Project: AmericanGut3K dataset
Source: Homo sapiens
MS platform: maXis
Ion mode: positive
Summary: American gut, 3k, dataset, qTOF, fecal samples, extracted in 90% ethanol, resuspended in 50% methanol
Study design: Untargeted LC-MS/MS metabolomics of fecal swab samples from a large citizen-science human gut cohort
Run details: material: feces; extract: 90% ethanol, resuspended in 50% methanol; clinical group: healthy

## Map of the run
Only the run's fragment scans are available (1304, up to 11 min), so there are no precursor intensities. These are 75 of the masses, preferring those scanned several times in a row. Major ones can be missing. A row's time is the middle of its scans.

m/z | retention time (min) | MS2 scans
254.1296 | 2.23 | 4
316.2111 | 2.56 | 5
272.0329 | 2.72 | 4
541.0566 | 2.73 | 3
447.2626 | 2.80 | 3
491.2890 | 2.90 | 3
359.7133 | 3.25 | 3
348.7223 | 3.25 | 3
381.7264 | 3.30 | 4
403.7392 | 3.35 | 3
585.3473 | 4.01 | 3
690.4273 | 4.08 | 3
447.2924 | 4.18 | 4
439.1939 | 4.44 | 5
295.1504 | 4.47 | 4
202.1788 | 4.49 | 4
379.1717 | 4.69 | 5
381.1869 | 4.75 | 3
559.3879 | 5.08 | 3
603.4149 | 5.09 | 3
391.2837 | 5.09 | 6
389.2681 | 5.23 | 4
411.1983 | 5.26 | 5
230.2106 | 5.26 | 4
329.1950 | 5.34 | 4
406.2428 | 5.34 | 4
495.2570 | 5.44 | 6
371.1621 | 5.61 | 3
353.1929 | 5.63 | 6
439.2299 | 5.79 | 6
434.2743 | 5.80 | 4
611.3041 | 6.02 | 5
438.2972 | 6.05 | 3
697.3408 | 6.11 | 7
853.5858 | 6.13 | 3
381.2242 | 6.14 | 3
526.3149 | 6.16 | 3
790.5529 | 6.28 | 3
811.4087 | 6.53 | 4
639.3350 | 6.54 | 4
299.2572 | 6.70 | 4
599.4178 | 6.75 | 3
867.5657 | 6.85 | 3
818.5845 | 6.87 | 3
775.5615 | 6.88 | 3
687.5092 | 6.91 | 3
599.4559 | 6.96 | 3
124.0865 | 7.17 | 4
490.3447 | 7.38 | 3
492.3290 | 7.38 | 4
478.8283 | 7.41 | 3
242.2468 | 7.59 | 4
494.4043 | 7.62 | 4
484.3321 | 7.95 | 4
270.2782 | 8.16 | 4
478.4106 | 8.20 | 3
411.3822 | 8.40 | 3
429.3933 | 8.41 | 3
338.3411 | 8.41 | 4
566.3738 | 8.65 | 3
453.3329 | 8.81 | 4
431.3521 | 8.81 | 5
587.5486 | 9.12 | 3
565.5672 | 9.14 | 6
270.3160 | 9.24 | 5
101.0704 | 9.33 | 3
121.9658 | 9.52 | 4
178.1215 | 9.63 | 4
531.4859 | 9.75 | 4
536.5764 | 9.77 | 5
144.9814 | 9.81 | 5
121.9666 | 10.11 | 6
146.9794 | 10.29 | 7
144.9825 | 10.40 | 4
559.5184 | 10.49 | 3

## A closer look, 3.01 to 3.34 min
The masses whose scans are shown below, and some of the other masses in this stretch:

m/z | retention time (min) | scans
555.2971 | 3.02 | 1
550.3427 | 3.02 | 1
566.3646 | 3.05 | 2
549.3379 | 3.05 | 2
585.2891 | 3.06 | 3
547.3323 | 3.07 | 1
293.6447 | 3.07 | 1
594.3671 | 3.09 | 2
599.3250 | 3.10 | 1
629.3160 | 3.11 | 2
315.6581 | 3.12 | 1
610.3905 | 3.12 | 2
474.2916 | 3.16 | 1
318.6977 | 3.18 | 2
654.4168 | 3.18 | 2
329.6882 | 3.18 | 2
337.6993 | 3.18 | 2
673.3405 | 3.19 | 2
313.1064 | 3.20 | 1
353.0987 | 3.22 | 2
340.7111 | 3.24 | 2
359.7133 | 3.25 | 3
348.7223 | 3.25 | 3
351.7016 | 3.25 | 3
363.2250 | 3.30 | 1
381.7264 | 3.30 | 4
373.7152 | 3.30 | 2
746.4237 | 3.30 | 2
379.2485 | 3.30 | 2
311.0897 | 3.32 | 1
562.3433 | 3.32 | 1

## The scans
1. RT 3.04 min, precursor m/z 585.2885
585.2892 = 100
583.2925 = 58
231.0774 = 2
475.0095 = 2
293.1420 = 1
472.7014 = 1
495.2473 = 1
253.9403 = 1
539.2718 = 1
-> Best ion formula, uncertain: C24H50KO13+. This scan alone may not settle the call.

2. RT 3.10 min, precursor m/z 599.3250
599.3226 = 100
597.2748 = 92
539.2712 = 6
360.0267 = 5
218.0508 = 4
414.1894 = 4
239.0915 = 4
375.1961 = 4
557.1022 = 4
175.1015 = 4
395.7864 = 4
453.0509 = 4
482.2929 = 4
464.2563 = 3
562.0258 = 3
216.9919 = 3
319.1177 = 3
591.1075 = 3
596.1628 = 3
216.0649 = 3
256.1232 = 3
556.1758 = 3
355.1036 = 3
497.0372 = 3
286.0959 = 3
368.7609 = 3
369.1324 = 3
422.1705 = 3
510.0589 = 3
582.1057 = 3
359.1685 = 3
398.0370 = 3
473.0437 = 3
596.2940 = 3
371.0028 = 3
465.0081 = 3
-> Best ion formula, uncertain: C25H52NaO14+. Another ion of the same compound would help confirm this.

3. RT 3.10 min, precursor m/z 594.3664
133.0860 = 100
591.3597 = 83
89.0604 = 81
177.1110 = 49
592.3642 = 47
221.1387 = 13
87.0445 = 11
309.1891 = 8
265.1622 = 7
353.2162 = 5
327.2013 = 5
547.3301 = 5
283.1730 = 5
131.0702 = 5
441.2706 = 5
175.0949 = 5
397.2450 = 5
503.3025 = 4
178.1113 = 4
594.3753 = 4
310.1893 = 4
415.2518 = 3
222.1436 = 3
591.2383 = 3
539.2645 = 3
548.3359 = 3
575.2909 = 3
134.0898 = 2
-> Likely formula C25H52O14 ([M+NH4]+, ion C25H56NO14+). Class: Organooxygen compounds.
Chance of each structure for C25H52O14 [M+NH4]+:
  OCCOCCOCCOCCOCCOCCOCCOCCOCCOCCOCCOCCOCO (in silico): 0.08
  OCCOCCOCCOCCOCCOCCOCCOCCOCCOCCOCCOCC(O)CO (in silico): 0.05
  none of these: 0.87
Fragment ions:
  m/z 87.0445 C4H7O2+
  m/z 89.0604 C4H9O2+
  m/z 131.0702 C6H11O3+
  m/z 133.0860 C6H13O3+
  m/z 177.1110 C8H17O4+
  m/z 221.1387 C10H21O5+
  m/z 283.1730 C12H27O7+
  m/z 309.1891 C14H29O7+
  m/z 327.2013 C14H31O8+
  m/z 503.3025 C22H47O12+ (loss of C3H9NO2)
  m/z 547.3301 C24H51O13+ (loss of CH5NO)
  m/z 594.3753 C25H56NO14+ precursor

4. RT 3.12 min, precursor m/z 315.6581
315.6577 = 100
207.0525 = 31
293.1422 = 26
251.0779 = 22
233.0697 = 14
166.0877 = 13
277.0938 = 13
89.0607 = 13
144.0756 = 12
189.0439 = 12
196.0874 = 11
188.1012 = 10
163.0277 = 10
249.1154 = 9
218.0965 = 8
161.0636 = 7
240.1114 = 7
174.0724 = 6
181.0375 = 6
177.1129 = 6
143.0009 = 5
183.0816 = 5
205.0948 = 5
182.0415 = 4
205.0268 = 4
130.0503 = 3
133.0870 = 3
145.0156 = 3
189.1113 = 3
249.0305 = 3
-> No confident match or formula.

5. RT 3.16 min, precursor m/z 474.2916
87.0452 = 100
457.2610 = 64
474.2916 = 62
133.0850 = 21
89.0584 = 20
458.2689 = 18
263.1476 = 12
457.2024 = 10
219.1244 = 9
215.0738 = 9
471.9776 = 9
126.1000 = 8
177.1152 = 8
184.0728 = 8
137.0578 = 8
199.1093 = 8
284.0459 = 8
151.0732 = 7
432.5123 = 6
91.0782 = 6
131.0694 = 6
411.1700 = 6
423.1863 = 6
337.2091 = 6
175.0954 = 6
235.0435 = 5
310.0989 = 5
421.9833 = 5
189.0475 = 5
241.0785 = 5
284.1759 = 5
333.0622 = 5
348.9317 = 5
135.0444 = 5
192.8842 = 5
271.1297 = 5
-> Best ion formula, uncertain: C20H44NO11+. This scan alone may not settle the call.

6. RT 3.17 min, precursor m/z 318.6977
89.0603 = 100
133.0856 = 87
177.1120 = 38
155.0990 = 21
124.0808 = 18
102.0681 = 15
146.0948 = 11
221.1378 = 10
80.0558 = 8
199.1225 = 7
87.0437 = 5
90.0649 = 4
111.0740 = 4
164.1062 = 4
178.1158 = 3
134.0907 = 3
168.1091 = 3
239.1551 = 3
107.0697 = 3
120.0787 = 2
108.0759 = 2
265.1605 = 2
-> Fragments with one fitting formula: 89.0603 C4H9O2+, 87.0437 C4H7O2+. Possible markers: 89.0603 (polyethylene glycol unit).

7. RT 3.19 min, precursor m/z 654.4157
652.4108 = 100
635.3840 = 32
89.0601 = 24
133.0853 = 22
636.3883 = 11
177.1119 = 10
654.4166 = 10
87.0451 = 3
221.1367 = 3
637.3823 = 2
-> Tentatively HO-PEG14-OH, OCCOCCOCCOCCOCCOCCOCCOCCOCCOCCOCCOCCOCCOCCO (C28H58O15, [M+NH4]+). The selected precursor is its M+2 isotope peak.

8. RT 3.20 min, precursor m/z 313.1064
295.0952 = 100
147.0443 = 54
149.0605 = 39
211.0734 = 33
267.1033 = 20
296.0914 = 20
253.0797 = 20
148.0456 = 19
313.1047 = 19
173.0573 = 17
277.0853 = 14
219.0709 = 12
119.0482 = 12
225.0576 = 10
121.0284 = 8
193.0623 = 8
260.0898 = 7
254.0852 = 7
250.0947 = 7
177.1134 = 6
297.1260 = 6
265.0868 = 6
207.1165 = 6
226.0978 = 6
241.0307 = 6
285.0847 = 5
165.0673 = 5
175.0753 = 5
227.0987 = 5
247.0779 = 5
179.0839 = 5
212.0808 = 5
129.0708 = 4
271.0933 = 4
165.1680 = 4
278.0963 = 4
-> The ion is C18H17O5+. This scan alone may not settle the call.

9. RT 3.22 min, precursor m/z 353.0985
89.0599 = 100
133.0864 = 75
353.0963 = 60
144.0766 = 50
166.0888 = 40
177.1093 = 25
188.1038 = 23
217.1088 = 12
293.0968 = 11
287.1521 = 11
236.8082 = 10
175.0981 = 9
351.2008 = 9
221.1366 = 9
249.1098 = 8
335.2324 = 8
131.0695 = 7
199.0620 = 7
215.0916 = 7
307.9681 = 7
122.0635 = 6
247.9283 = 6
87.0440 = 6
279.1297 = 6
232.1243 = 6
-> Best ion formula, uncertain: C18H18NaO6+.
Fragment ions:
  m/z 87.0440 C4H7O2+
  m/z 89.0599 C4H9O2+
  m/z 131.0695 C6H11O3+
  m/z 133.0864 C6H13O3+
  m/z 215.0916 C10H15O5+
  m/z 353.0963 C18H18NaO6+ precursor

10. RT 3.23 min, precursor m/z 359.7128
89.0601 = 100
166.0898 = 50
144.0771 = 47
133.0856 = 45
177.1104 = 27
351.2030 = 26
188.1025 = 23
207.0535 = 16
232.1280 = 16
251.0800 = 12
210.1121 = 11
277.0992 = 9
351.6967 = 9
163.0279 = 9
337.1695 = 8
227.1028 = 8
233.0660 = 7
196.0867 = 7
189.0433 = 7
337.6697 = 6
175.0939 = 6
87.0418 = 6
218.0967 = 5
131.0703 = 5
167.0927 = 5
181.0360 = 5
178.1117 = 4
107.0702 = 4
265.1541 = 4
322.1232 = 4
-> Fragments with one fitting formula: 131.0703 C6H11O3+, 89.0601 C4H9O2+. Possible markers: 89.0601 (polyethylene glycol unit).

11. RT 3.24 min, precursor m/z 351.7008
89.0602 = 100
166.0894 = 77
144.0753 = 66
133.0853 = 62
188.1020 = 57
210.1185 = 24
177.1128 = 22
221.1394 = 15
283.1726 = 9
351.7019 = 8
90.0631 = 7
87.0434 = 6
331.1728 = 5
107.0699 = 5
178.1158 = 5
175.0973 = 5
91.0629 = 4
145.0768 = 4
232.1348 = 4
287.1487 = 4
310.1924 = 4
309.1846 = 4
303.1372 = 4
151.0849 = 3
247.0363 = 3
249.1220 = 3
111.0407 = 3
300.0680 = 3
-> Fragments with one fitting formula: 107.0699 C4H11O3+, 89.0602 C4H9O2+, 87.0434 C4H7O2+. Possible markers: 89.0602 (polyethylene glycol unit).

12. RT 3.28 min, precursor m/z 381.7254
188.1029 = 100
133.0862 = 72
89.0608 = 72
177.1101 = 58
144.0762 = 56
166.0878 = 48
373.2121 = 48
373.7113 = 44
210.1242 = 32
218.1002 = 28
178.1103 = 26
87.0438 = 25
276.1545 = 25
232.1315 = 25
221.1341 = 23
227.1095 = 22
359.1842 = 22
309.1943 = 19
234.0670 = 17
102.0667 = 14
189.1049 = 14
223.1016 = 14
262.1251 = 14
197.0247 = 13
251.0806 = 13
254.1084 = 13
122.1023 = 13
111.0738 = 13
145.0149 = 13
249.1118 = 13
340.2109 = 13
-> Fragments with one fitting formula: 144.0762 C5H10N3O2+, 133.0862 C6H13O3+, 87.0438 C4H7O2+. Possible markers: 133.0862 (polyethylene glycol unit).

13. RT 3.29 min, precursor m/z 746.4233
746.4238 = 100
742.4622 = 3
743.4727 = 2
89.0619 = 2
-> Best ion formula, uncertain: C32H66NaO17+. The selected precursor is its M+1 isotope peak.

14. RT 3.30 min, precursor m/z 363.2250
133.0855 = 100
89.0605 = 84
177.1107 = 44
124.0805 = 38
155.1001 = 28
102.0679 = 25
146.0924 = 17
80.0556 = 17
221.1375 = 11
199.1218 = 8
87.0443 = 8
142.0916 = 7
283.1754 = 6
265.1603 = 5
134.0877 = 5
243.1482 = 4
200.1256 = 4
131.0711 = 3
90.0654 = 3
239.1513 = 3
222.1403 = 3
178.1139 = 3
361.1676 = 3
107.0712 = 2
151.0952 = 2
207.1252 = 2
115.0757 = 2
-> Fragments with one fitting formula: 89.0605 C4H9O2+, 87.0443 C4H7O2+. Possible markers: 89.0605 (polyethylene glycol unit).

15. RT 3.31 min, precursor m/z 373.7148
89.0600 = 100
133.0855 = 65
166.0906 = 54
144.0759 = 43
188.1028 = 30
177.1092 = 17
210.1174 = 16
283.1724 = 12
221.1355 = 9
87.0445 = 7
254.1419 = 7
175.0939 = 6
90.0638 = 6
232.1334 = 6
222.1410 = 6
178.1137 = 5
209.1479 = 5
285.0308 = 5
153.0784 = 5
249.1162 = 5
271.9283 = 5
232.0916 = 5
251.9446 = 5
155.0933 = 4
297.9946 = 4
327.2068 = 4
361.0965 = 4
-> Fragments with one fitting formula: 144.0759 C5H10N3O2+, 89.0600 C4H9O2+, 87.0445 C4H7O2+. Possible markers: 89.0600 (polyethylene glycol unit).

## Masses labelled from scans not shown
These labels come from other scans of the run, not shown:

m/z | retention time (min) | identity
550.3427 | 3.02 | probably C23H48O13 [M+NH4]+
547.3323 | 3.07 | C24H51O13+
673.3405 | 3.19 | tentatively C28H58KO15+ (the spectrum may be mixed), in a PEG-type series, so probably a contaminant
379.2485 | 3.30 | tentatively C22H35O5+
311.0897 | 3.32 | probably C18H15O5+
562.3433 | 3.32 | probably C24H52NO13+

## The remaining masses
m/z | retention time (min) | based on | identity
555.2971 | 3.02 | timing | probably [M+Na]+ of the molecule that gives 550.3427 (C23H48O13)
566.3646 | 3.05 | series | probably a PEG-type polymer or detergent, in a series with steps of C2H4O
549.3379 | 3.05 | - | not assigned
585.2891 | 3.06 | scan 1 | tentatively C24H50KO13+, in a PEG-type series, so probably a contaminant
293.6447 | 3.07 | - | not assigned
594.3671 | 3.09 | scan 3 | probably C25H52O14 [M+NH4]+
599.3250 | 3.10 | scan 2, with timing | probably [M+Na]+ of the molecule that gives 594.3671 (C25H52O14)
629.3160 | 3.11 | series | probably a PEG-type polymer or detergent, in a series with steps of C2H4O
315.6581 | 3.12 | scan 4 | not assigned
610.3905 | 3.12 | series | probably a PEG-type polymer or detergent, in a series with steps of C2H4O
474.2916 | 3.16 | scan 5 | tentatively C20H44NO11+
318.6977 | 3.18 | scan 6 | not assigned
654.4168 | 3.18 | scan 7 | perhaps an isotope peak of C28H62NO15+, in a PEG-type series, so probably a contaminant
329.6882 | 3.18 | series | probably a PEG-type polymer or detergent, in a series with steps of C2H4O
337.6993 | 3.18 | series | probably a PEG-type polymer or detergent, in a series with steps of C2H4O
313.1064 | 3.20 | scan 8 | probably C18H17O5+
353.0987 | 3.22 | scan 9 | tentatively C18H18NaO6+
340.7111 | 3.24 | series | probably a PEG-type polymer or detergent, in a series with steps of C2H4O
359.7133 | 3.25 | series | probably a PEG-type polymer or detergent, in a series with steps of C2H4O
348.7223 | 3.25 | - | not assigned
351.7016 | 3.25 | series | probably a PEG-type polymer or detergent, in a series with steps of C2H4O
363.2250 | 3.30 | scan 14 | not assigned
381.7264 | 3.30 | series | probably a PEG-type polymer or detergent, in a series with steps of C2H4O
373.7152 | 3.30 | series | probably a PEG-type polymer or detergent, in a series with steps of C2H4O
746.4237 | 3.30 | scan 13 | perhaps an isotope peak of C32H66NaO17+

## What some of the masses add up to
- At 3.02 min, 2 masses probably come from one molecule, C23H48O13: 550.3427 [M+NH4]+ and 555.2971 [M+Na]+.
- At 3.09 min, 2 masses probably come from one molecule, C25H52O14: 594.3671 [M+NH4]+ and 599.3250 [M+Na]+.